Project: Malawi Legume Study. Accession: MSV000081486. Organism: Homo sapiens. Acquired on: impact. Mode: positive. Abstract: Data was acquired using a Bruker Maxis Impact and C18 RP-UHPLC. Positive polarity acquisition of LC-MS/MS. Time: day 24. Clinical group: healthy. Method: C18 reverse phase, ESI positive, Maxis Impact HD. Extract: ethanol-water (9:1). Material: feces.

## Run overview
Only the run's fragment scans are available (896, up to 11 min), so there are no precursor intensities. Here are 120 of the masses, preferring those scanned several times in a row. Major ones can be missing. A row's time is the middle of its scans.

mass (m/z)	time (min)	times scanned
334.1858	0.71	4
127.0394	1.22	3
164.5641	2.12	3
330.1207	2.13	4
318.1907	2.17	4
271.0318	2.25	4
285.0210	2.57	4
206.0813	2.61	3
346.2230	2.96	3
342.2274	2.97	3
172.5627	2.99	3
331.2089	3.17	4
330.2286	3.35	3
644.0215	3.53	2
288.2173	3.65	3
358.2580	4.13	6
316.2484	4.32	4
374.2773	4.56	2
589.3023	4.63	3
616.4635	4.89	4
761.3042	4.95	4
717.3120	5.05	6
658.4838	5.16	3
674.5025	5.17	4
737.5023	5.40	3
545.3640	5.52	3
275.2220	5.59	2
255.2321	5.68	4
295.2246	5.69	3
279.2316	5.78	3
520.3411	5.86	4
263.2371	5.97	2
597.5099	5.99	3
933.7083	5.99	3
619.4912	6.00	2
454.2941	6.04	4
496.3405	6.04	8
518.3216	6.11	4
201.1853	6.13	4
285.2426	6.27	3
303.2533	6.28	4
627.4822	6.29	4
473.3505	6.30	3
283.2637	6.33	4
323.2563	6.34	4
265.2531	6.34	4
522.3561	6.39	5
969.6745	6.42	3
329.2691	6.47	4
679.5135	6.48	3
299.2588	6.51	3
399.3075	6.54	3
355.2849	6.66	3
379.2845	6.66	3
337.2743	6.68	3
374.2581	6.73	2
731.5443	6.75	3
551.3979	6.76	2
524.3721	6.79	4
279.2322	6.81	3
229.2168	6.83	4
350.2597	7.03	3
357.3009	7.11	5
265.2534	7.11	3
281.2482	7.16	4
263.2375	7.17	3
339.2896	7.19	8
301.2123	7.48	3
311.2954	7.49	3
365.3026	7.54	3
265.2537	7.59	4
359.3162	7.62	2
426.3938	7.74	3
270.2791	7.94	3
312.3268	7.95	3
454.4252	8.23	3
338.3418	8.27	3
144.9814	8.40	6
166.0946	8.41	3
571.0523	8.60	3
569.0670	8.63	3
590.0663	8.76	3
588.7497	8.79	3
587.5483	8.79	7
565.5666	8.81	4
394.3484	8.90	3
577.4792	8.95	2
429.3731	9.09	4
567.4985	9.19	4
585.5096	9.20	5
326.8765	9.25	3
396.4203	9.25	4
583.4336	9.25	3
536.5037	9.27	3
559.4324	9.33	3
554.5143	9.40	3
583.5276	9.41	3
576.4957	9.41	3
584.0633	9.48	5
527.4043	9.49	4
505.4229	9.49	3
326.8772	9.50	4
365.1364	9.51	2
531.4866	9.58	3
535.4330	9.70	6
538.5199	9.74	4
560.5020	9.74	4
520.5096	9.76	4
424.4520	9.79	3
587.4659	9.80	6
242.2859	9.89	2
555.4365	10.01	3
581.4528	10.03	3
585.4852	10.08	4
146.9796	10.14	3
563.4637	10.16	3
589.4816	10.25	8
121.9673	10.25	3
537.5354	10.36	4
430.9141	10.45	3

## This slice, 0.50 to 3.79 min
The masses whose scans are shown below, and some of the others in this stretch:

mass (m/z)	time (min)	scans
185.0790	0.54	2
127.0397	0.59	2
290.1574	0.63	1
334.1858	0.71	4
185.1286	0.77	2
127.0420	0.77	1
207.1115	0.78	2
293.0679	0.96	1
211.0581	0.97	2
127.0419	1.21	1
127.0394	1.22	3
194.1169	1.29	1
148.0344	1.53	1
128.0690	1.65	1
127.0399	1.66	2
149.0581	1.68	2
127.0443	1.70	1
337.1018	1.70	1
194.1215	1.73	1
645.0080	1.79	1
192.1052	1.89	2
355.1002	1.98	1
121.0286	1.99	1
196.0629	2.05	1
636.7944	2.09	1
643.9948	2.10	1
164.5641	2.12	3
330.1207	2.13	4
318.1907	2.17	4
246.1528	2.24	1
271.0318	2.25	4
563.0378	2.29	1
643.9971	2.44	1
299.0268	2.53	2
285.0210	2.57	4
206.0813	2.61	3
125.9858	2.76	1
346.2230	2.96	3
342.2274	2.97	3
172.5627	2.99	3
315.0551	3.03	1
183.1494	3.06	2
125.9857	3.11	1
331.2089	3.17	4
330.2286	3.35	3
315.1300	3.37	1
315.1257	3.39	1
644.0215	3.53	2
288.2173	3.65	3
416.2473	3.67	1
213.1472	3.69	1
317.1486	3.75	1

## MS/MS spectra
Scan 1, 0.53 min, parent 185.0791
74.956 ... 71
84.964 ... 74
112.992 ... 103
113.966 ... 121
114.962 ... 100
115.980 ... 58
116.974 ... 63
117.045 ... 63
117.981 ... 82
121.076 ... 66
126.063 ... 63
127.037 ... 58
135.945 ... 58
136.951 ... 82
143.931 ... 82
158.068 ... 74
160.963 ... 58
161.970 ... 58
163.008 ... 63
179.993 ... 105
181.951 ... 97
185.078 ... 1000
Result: Tentative composition C7H14NaO4+. The call may need more than this one scan.

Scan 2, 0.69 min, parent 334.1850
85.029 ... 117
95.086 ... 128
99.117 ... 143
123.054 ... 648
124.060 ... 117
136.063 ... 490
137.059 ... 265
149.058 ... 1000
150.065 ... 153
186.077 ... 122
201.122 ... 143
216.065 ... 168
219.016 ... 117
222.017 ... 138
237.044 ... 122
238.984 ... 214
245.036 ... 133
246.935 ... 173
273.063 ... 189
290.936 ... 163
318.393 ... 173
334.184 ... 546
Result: By mass alone: 99.117 C7H15+, 95.086 C7H11+, 85.029 C4H5O2+.

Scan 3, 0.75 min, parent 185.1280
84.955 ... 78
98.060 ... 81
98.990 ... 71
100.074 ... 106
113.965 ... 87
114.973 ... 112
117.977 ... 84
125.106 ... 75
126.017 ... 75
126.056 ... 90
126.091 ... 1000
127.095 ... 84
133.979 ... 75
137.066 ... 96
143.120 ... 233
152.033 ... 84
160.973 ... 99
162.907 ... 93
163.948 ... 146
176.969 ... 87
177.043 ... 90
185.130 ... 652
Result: C9H17N2O2+; most likely C9H16N2O2 as [M+H]+. No structure assigned. This scan alone may not settle the call.
Fragment ions: m/z 98.060 C5H8NO+ loss of C4H9NO; m/z 126.056 C6H8NO2+ loss of C3H9N; m/z 126.091 C7H12NO+ loss of C2H5NO; m/z 185.130 C9H17N2O2+ (precursor)
Chance of each structure for C9H16N2O2 [M+H]+: N-[3-(2-oxopyrrolidin-1-yl)propyl]acetamide, CC(=O)NCCCN1CCCC1=O 0.40; other 0.60

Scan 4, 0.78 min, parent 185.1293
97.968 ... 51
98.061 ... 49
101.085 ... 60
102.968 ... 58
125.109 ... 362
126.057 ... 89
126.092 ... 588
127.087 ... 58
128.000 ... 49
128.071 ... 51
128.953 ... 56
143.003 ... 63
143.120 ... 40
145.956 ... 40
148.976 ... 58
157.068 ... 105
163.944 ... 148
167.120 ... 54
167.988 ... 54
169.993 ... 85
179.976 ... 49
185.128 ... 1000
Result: C9H17N2O2+; most likely C9H16N2O2 as [M+H]+. No structure assigned.

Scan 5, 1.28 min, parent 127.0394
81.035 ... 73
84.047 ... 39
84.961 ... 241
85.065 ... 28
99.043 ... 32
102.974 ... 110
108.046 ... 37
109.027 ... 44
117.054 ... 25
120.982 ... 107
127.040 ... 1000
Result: Tentative composition C6H7O3+. This scan alone may not settle the call.

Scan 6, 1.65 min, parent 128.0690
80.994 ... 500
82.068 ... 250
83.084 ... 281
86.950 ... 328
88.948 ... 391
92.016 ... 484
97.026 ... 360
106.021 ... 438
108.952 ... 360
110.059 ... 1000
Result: Neutral losses: H2O to 110.059, CH5N to 97.026.

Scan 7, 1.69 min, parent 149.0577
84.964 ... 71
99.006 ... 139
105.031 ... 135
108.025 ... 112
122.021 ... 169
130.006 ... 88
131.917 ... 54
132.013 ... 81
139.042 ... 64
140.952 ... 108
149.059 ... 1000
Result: Tentative composition C7H10NaO2+. This scan alone may not settle the call.

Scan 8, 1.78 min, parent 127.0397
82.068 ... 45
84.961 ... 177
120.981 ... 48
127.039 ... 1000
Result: Tentative composition C6H7O3+. This scan alone may not settle the call.

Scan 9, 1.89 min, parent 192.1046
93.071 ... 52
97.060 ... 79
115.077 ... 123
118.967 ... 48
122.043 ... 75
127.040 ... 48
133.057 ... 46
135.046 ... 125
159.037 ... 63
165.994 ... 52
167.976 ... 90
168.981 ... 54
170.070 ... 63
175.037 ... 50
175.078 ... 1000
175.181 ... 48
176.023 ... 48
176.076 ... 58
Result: Composition C8H18NO2S+; not identified further. This scan alone may not settle the call.

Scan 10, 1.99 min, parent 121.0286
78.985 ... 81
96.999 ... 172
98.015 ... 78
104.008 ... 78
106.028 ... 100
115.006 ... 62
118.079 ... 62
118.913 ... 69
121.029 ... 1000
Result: Tentative composition C7H5O2+. May be an in-source fragment.

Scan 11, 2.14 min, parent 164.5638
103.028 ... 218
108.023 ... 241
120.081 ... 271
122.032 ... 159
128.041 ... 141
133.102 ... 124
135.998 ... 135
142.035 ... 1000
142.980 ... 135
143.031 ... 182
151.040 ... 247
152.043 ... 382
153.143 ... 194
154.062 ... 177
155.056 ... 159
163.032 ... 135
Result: Unknown.

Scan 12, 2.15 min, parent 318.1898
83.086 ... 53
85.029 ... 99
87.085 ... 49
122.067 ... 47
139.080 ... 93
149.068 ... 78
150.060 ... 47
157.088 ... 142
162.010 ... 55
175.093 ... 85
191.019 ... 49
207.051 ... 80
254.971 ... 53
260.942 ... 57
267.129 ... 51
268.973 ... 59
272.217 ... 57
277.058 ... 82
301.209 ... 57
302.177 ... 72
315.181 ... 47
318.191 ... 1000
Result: Composition C15H28NO6+; not identified further. This scan alone may not settle the call.

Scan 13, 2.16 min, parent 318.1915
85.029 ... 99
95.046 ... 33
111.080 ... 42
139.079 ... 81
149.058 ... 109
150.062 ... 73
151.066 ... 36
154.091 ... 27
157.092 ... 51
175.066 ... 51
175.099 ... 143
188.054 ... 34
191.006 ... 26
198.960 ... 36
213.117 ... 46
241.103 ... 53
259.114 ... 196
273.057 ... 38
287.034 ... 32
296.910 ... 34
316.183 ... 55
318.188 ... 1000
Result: By mass alone: 85.029 C4H5O2+.

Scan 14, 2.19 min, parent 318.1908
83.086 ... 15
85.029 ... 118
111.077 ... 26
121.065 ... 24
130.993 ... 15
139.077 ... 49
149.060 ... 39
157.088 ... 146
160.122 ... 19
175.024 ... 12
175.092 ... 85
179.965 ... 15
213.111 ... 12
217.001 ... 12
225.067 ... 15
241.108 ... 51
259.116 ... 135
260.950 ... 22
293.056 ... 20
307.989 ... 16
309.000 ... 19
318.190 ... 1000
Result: By mass alone: 121.065 C8H9O+, 85.029 C4H5O2+, 83.086 C6H11+.

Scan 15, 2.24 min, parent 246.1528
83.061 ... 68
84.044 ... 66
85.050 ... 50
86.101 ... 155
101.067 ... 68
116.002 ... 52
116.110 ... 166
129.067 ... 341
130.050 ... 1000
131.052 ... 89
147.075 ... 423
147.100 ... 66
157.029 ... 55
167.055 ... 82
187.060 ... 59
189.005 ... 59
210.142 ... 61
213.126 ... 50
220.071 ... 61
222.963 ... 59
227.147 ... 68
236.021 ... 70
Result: Unknown.

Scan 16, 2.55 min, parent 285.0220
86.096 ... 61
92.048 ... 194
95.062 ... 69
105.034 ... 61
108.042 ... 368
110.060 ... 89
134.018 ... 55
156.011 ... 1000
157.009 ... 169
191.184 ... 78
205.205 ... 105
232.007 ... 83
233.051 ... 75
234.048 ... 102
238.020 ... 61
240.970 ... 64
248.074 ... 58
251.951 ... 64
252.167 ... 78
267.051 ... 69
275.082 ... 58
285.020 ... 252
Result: Tentatively Sulfachloropyridazine, Nc1ccc(S(=O)(=O)Nc2ccc(Cl)nn2)cc1 (C10H9ClN4O2S, [M+H]+).
Fragment ions: m/z 105.034 C7H5O+ loss of C3H5ClN4OS; m/z 110.060 C6H8NO+ loss of C4H2ClN3OS; m/z 156.011 C6H6NO2S+ loss of C4H4ClN3; m/z 233.051 C10H9N4OS+ loss of HClO; m/z 285.020 C10H10ClN4O2S+ (precursor)
Chance of each structure for C10H9ClN4O2S [M+H]+: Sulfachloropyridazine, Nc1ccc(S(=O)(=O)Nc2ccc(Cl)nn2)cc1 0.58; Sulfaclozine, Nc1ccc(S(=O)(=O)Nc2cncc(Cl)n2)cc1 0.19; other 0.23

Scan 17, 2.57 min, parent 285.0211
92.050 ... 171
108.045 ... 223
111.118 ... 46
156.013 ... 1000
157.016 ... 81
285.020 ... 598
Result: Likely Sulfachloropyridazine, Nc1ccc(S(=O)(=O)Nc2ccc(Cl)nn2)cc1 (C10H9ClN4O2S, [M+H]+). Class: Benzene and substituted derivatives.
Fragment ions: m/z 92.050 C6H6N+ (piece *c1ccc(N)cc1); m/z 108.045 C6H6NO+ loss of C4H4ClN3OS; m/z 156.013 C6H6NO2S+ (piece *S(=O)(=O)c1ccc(N)cc1); m/z 285.020 C10H10ClN4O2S+ (precursor)
Chance of each structure for C10H9ClN4O2S [M+H]+: Sulfachloropyridazine, Nc1ccc(S(=O)(=O)Nc2ccc(Cl)nn2)cc1 0.87; Sulfaclozine, Nc1ccc(S(=O)(=O)Nc2cncc(Cl)n2)cc1 0.04; other 0.09

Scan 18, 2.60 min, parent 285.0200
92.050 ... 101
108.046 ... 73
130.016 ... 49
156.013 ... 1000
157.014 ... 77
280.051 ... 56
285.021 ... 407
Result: Tentatively Sulfachloropyridazine, Nc1ccc(S(=O)(=O)Nc2ccc(Cl)nn2)cc1 (C10H9ClN4O2S, [M+H]+). This scan alone may not settle the call.
Fragment ions: m/z 92.050 C6H6N+ loss of C4H4ClN3O2S; m/z 108.046 C6H6NO+ loss of C4H4ClN3OS; m/z 156.013 C6H6NO2S+ loss of C4H4ClN3; m/z 285.021 C10H10ClN4O2S+ (precursor)
Chance of each structure for C10H9ClN4O2S [M+H]+: Sulfachloropyridazine, Nc1ccc(S(=O)(=O)Nc2ccc(Cl)nn2)cc1 0.53; Sulfaclozine, Nc1ccc(S(=O)(=O)Nc2cncc(Cl)n2)cc1 0.32; sulfachlorpyrazine, Nc1ccc(S(=O)(=O)Nc2cnc(Cl)cn2)cc1 0.03; other 0.12

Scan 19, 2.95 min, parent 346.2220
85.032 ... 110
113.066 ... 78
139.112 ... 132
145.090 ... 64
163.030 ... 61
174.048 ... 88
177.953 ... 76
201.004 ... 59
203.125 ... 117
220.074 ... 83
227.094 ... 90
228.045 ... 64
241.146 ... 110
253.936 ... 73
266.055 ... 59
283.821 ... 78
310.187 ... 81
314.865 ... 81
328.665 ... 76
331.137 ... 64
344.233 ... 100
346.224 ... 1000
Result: Tentative composition C17H32NO6+. This scan alone may not settle the call.

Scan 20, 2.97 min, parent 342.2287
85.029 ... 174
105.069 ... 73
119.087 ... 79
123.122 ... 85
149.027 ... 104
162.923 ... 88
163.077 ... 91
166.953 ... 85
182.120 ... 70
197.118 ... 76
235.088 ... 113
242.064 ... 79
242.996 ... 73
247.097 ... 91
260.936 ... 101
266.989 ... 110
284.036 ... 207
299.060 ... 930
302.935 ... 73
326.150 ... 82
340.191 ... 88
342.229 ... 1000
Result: Tentative composition C18H32NO5+. The call may need more than this one scan. Some main peaks are unassigned, so the spectrum may be mixed.

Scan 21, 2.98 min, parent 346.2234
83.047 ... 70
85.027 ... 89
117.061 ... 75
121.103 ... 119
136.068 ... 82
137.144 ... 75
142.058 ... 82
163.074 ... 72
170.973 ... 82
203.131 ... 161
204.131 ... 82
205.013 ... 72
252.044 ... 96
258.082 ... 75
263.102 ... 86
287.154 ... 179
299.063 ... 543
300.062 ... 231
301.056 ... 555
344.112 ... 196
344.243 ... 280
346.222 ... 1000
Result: Tentative composition C17H32NO6+. This scan alone may not settle the call. Some main peaks are unassigned, so the spectrum may be mixed.

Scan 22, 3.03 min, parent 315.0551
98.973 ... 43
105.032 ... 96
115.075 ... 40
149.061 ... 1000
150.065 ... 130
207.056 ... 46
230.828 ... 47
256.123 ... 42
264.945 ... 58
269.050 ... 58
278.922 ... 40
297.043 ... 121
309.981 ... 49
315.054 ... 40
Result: C16H12ClN2O3+; most likely C16H11ClN2O3 as [M+H]+. No structure assigned. This scan alone may not settle the call.
Fragment ions: m/z 149.061 C9H9O2+ loss of C7H3ClN2O; m/z 207.056 C13H7N2O+ loss of C3H5ClO2; m/z 269.050 C15H10ClN2O+ loss of CH2O2; m/z 297.043 C16H10ClN2O2+ loss of H2O; m/z 315.054 C16H12ClN2O3+ (precursor)
Chance of each structure for C16H11ClN2O3 [M+H]+: 5-[(7-chloroquinolin-4-yl)amino]-2-hydroxybenzoic acid, O=C(O)c1cc(Nc2ccnc3cc(Cl)ccc23)ccc1O 0.30; other 0.70

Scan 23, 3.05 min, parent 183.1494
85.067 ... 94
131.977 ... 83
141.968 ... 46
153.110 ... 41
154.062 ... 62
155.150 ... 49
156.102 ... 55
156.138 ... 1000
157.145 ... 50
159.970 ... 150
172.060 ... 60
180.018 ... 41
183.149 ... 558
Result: C10H19N2O+; most likely C10H18N2O as [M+H]+. No structure assigned. This scan alone may not settle the call.
Fragment ions: m/z 156.138 C9H18NO+ loss of HCN; m/z 183.149 C10H19N2O+ (precursor)

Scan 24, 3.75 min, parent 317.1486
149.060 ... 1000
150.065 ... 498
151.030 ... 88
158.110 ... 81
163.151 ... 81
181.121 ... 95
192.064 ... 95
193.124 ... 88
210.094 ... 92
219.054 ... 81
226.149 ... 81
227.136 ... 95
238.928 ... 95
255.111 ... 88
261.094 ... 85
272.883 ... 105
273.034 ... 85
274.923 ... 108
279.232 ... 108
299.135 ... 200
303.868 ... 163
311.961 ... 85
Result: C17H21N2O4+; most likely C17H20N2O4 as [M+H]+. No structure assigned. This scan alone may not settle the call.
Fragment ions: m/z 149.060 C9H9O2+ loss of C8H12N2O2

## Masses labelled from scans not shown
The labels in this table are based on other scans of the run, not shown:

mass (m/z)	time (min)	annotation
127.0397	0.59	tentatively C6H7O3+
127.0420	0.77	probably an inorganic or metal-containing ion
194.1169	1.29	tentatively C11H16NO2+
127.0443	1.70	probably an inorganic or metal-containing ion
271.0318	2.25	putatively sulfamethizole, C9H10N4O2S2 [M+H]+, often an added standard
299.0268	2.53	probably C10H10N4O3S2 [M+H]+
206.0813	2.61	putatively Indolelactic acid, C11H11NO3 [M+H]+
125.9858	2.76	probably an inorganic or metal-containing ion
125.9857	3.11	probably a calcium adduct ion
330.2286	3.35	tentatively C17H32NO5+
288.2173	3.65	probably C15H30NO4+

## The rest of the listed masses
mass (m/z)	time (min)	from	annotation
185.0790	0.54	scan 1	tentatively C7H14NaO4+
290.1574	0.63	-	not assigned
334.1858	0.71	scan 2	not assigned
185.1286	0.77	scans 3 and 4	probably C9H16N2O2 [M+H]+
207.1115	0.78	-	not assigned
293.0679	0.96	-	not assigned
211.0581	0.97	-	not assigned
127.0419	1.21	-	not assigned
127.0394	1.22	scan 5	tentatively C6H7O3+
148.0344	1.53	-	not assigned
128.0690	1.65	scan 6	not assigned
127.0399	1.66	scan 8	tentatively C6H7O3+
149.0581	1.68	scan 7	tentatively C7H10NaO2+
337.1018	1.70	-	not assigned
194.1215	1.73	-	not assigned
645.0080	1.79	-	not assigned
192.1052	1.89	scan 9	probably C8H18NO2S+
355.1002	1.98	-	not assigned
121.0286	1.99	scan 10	tentatively C7H5O2+
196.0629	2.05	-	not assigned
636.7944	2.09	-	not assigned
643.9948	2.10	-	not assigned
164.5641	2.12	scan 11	not assigned
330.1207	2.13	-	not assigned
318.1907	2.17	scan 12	probably C15H28NO6+
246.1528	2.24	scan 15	not assigned
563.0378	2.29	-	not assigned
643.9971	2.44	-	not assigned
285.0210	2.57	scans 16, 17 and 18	likely Sulfachloropyridazine, C10H9ClN4O2S [M+H]+, often an added standard
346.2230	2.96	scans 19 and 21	tentatively C17H32NO6+
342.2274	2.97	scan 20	tentatively C18H32NO5+ (the spectrum may be mixed)
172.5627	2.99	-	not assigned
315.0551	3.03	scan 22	probably C16H11ClN2O3 [M+H]+
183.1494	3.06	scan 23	probably C10H18N2O [M+H]+
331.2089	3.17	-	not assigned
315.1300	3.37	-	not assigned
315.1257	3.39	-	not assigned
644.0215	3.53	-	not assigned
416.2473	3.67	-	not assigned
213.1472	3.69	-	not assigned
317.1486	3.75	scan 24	probably C17H20N2O4 [M+H]+